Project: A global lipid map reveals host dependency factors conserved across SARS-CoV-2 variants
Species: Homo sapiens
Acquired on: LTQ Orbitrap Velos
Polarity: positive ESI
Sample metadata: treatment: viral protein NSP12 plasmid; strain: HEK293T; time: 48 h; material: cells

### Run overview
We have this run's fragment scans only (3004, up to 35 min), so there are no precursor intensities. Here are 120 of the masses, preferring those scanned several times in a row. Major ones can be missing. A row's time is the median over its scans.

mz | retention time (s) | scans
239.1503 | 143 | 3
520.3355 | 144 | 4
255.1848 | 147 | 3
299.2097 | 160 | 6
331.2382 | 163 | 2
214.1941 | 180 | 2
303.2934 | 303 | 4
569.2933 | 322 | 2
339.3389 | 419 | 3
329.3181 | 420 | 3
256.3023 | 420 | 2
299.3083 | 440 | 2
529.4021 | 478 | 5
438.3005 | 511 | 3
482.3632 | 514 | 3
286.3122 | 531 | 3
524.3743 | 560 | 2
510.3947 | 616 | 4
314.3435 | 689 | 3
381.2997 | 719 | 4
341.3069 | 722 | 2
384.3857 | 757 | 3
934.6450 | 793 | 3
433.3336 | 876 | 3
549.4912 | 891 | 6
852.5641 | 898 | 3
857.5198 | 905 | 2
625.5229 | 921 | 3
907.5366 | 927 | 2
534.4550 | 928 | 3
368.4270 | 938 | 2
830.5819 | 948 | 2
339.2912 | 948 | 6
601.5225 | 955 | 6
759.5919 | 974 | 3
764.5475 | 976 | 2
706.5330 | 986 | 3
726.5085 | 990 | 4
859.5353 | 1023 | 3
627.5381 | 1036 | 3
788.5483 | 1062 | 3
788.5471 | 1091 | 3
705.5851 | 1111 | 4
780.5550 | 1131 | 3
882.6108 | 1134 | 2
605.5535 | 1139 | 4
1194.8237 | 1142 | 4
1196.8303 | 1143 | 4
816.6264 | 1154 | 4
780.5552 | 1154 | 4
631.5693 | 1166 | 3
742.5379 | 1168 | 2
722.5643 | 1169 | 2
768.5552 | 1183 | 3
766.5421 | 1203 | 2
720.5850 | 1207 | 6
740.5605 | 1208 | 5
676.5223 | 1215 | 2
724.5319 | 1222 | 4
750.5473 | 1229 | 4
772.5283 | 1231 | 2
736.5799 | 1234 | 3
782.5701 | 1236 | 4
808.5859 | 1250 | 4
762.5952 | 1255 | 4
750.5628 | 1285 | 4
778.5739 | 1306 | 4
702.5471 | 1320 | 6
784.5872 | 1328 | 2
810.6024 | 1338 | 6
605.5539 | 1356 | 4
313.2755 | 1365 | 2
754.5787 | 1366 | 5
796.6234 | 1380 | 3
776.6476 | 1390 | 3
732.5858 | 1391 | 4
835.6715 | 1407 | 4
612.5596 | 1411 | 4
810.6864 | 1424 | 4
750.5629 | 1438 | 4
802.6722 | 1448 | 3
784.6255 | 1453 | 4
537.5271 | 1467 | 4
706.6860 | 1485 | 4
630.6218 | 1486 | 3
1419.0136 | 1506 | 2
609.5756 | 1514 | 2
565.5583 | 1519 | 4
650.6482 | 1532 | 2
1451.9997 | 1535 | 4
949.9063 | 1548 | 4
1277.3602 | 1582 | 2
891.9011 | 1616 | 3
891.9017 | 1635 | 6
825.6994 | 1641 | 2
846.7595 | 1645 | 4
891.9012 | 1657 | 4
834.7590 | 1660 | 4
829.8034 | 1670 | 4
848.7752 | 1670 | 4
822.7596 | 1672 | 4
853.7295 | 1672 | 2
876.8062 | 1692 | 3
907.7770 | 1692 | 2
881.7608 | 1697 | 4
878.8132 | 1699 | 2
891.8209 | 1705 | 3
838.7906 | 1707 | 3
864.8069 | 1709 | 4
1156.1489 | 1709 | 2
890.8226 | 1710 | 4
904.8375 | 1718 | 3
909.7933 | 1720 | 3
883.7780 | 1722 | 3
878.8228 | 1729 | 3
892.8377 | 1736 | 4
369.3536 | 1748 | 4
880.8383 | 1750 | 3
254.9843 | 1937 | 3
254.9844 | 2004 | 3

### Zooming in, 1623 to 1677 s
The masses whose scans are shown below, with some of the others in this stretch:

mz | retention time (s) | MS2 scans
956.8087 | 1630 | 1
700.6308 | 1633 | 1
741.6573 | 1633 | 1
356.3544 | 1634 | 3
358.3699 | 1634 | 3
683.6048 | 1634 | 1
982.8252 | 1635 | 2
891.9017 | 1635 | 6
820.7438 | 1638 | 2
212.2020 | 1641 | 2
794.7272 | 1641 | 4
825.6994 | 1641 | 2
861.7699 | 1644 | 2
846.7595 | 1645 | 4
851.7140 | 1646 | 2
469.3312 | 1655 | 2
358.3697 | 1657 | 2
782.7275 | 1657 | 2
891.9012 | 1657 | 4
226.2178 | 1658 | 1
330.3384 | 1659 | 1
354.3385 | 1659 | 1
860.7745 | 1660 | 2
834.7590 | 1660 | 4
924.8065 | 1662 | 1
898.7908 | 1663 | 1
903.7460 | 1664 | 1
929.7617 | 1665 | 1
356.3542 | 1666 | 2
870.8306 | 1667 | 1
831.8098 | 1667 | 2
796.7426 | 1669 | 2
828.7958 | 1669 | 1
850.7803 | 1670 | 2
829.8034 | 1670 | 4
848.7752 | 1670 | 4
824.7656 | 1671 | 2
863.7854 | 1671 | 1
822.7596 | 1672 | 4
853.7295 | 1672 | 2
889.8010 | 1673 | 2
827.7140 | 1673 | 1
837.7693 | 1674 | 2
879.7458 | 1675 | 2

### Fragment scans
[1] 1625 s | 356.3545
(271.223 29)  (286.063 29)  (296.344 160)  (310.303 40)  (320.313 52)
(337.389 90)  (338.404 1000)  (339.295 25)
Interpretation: The ion is C22H46NO2+. Much of the strong signal is not assigned to this ion.

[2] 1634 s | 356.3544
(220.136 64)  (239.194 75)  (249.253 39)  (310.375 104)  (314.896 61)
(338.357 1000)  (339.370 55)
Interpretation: The ion is C22H46NO2+. Much of the strong signal is not assigned to this ion.

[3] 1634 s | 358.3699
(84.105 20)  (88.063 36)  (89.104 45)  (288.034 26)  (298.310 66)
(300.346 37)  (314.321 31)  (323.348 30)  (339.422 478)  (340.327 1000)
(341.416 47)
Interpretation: Best ion formula, uncertain: C22H48NO2+. A better scan would help confirm this.

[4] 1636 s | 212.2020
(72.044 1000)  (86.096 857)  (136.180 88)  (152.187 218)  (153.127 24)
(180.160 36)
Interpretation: Best ion formula, uncertain: C13H26NO+.

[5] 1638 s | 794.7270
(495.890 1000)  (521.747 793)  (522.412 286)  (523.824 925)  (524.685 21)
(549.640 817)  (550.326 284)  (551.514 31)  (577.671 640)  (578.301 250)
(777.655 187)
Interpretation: Best ion formula, uncertain: C49H96NO6+. Much of the strong signal is not assigned to this ion.

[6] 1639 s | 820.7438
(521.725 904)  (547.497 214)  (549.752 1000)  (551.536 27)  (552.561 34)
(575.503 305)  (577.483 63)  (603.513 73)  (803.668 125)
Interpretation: Best ion formula, uncertain: C51H98NO6+. Much of the strong signal is not assigned to this ion.

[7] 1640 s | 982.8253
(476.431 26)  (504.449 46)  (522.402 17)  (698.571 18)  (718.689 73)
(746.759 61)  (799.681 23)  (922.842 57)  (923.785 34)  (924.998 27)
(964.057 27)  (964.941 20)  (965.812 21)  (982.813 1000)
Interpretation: Best ion formula, uncertain: C58H113NO8P+. This ion alone may not settle the call.

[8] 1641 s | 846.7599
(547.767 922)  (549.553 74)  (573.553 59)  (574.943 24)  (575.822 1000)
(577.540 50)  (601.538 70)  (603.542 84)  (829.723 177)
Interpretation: The ion is C53H100NO6+. A better scan would help confirm this. Much of the strong signal is not assigned to this ion.

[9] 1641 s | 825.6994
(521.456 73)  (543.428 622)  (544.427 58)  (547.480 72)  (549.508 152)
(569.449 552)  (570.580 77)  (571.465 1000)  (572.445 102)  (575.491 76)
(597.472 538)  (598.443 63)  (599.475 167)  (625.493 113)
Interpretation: The ion is C51H94NaO6+. A better scan would help confirm this.

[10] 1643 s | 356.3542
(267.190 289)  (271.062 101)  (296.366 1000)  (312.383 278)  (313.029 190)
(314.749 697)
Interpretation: Best ion formula, uncertain: C22H46NO2+. Much of the strong signal is not assigned to this ion.

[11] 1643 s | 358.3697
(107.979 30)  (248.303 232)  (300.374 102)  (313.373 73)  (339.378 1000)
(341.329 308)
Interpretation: Best ion formula, uncertain: C22H48NO2+.

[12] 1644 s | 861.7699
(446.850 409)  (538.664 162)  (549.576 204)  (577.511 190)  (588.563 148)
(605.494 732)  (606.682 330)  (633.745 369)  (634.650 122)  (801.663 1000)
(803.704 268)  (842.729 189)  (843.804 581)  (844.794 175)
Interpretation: Best ion formula, uncertain: C53H101N2O6+. This ion alone may not settle the call.

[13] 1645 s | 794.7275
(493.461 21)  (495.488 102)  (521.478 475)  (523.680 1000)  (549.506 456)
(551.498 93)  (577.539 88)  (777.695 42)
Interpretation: Best ion formula, uncertain: C49H96NO6+.

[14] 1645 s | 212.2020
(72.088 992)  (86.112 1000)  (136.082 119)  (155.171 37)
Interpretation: Best ion formula, uncertain: C13H26NO+. Much of the strong signal is not assigned to this ion.

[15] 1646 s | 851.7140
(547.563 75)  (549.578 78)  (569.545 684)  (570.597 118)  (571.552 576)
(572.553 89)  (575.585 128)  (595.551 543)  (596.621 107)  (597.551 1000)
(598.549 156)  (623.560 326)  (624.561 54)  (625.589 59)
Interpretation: The ion is C53H96NaO6+. A better scan would help confirm this.

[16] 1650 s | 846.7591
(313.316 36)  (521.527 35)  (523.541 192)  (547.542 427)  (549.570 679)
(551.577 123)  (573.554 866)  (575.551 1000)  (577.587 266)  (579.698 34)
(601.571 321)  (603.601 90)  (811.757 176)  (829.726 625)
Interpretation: Best ion formula, uncertain: C53H100NO6+.

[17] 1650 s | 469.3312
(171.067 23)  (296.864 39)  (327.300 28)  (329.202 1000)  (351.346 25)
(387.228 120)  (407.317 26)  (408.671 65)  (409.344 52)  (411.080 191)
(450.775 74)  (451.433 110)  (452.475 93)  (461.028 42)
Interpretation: Best ion formula, uncertain: C28H46NaO4+. A better scan would help confirm this. Much of the strong signal is not assigned to this ion.

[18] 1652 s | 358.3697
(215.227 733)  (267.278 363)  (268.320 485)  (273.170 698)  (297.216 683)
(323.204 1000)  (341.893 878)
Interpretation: Best ion formula, uncertain: C22H48NO2+.

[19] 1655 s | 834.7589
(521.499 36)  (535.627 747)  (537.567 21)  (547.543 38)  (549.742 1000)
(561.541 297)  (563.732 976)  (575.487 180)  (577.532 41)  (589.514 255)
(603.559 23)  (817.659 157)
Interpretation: Best ion formula, uncertain: C52H100NO6+.

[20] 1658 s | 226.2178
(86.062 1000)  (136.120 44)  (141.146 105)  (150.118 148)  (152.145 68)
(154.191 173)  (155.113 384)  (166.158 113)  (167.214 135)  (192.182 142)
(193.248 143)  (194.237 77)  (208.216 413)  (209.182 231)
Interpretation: Best ion formula, uncertain: C14H28NO+. A better scan would help confirm this. Much of the strong signal is not assigned to this ion.

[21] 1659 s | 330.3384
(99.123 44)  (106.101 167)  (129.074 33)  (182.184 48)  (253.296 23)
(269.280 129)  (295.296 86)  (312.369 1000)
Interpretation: Best ion formula, uncertain: C20H44NO2+. Much of the strong signal is not assigned to this ion.

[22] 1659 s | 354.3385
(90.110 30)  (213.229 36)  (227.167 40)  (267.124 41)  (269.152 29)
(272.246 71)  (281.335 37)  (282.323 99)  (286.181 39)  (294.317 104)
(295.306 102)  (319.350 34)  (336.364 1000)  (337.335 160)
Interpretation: Best ion formula, uncertain: C22H44NO2+. Much of the strong signal is not assigned to this ion.

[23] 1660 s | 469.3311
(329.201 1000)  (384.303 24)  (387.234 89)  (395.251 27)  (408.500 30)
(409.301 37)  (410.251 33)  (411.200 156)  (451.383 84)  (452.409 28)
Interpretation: Best ion formula, uncertain: C28H46NaO4+. A better scan would help confirm this. Much of the strong signal is not assigned to this ion.

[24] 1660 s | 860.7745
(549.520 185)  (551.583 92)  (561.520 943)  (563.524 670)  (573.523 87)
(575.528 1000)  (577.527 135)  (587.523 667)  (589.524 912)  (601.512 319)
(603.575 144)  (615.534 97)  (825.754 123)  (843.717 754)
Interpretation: Best ion formula, uncertain: C54H102NO6+.

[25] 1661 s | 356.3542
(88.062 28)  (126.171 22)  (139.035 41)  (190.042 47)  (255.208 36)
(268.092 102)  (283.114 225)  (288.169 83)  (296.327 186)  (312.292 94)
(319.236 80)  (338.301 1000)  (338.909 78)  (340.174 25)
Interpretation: The ion is C22H46NO2+. Much of the strong signal is not assigned to this ion.

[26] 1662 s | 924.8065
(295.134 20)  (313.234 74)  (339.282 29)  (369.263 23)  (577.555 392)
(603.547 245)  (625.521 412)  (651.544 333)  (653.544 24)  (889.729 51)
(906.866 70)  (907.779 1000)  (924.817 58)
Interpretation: The ion is C59H106NO6+. Estimated probability 1.00. Likely class: Glycerolipids.
Peak formulas, by exact mass: 907.779: C59H103O6+ (NH3 lost) | 924.817: C59H106NO6+ (precursor)

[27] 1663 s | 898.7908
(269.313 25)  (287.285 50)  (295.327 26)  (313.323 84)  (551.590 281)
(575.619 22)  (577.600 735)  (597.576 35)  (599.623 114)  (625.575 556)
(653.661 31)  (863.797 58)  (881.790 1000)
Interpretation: Best ion formula, uncertain: C57H104NO6+.

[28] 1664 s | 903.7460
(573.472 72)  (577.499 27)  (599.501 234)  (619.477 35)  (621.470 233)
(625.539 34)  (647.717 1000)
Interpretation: Best ion formula, uncertain: C57H100NaO6+.

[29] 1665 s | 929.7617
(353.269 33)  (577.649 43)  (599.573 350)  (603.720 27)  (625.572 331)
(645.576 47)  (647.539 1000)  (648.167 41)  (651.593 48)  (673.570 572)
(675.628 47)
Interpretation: The ion is C59H102NaO6+. A better scan would help confirm this.

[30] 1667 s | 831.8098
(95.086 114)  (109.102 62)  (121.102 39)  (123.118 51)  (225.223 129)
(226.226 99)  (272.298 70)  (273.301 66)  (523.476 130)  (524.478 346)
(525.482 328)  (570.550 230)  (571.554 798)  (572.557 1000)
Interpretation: Fragments with one fitting formula: 123.118 C9H15+, 109.102 C8H13+, 95.086 C7H11+.

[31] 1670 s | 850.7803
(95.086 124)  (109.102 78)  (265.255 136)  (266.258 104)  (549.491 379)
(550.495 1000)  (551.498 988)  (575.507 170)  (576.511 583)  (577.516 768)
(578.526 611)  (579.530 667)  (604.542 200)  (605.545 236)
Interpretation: Best ion formula, uncertain: C53H102NO6+. What was isolated is the M+2 isotope of that ion.

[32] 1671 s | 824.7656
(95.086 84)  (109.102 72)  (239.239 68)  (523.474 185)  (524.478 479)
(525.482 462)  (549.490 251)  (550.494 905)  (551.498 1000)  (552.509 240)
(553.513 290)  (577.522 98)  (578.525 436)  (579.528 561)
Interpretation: Best ion formula, uncertain: C51H100NO6+. What was isolated is the M+2 isotope of that ion.

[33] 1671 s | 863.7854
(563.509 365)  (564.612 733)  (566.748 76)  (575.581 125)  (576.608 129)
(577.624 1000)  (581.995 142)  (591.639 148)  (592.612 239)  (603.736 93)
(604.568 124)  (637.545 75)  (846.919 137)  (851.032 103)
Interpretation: Best ion formula, uncertain: C53H103N2O6+. This ion alone may not settle the call.

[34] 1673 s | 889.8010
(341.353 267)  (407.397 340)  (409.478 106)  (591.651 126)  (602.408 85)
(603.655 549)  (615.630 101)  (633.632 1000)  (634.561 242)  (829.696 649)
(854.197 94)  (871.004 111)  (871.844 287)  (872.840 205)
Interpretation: The ion is C55H105N2O6+. This ion alone may not settle the call.

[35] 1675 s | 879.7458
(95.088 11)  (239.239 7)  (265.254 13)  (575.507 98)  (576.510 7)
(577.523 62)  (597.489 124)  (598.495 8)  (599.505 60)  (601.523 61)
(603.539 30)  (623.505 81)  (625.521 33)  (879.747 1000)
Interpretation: C55H100NaO6+; most likely C55H100O6 as [M+Na]+. No structure assigned. Estimated probability 0.98. Likely class: Glycerolipids.
Peak formulas, by exact mass: 239.239: C16H31O+ | 265.254: C18H33O+ | 575.507: C37H67O4+ | 577.523: C37H69O4+ | 597.489: C37H66NaO4+ | 599.505: C37H68NaO4+ | 601.523: C39H69O4+ | 603.539: C39H71O4+ | 623.505: C39H68NaO4+ | 625.521: C39H70NaO4+ | 879.747: C55H100NaO6+ (precursor)

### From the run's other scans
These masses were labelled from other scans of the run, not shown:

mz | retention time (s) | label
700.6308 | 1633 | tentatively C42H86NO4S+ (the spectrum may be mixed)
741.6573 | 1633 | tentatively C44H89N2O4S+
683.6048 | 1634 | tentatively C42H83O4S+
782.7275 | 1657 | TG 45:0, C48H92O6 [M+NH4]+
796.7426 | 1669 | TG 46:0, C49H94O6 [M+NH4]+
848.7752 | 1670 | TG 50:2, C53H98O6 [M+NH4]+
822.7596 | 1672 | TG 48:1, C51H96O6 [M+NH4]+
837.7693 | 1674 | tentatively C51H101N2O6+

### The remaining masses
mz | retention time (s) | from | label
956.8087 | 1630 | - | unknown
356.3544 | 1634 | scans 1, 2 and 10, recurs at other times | probably C22H46NO2+ (the spectrum may be mixed) (perhaps background, or a peak's tail)
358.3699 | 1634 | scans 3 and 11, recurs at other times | tentatively C22H48NO2+ (perhaps background, or a peak's tail)
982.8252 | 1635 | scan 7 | tentatively C58H113NO8P+
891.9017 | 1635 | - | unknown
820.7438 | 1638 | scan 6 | tentatively C51H98NO6+ (the spectrum may be mixed)
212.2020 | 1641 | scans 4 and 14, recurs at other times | tentatively C13H26NO+ (perhaps background, or a peak's tail)
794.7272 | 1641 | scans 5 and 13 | tentatively C49H96NO6+ (the spectrum may be mixed)
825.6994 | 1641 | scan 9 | probably C51H94NaO6+
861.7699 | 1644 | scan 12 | tentatively C53H101N2O6+
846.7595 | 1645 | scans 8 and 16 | probably C53H100NO6+ (the spectrum may be mixed)
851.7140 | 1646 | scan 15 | probably C53H96NaO6+
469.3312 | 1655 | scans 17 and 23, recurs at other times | tentatively C28H46NaO4+ (the spectrum may be mixed) (perhaps background, or a peak's tail)
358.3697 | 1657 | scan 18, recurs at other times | tentatively C22H48NO2+ (perhaps background, or a peak's tail)
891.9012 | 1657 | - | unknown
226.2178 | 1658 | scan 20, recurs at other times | tentatively C14H28NO+ (the spectrum may be mixed) (perhaps background, or a peak's tail)
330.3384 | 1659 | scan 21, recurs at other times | tentatively C20H44NO2+ (the spectrum may be mixed) (perhaps background, or a peak's tail)
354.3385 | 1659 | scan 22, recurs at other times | tentatively C22H44NO2+ (the spectrum may be mixed) (perhaps background, or a peak's tail)
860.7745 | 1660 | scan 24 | tentatively C54H102NO6+
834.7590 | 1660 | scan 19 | tentatively C52H100NO6+
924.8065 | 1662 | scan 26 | C59H106NO6+
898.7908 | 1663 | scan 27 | tentatively C57H104NO6+
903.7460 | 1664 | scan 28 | tentatively C57H100NaO6+
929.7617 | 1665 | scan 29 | probably C59H102NaO6+
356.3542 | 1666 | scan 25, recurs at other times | probably C22H46NO2+ (the spectrum may be mixed) (perhaps background, or a peak's tail)
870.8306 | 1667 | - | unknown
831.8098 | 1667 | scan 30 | unknown
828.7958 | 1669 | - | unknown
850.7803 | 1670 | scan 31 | perhaps an isotope peak of C53H102NO6+
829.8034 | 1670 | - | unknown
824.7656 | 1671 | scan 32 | perhaps an isotope peak of C51H100NO6+
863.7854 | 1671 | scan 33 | tentatively C53H103N2O6+
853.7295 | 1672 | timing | probably [M+Na]+ of the molecule that gives 848.7752 (TG 50:2)
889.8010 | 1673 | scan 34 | probably C55H105N2O6+
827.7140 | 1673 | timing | probably [M+Na]+ of the molecule that gives 822.7596 (TG 48:1)
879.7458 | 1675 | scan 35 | probably C55H100O6 [M+Na]+

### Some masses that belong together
- At 1670 s, 2 masses probably come from one molecule, TG 50:2 (C53H98O6): 848.7752 [M+NH4]+ and 853.7295 [M+Na]+.
- At 1672 s, 2 masses probably come from one molecule, TG 48:1 (C51H96O6): 822.7596 [M+NH4]+ and 827.7140 [M+Na]+.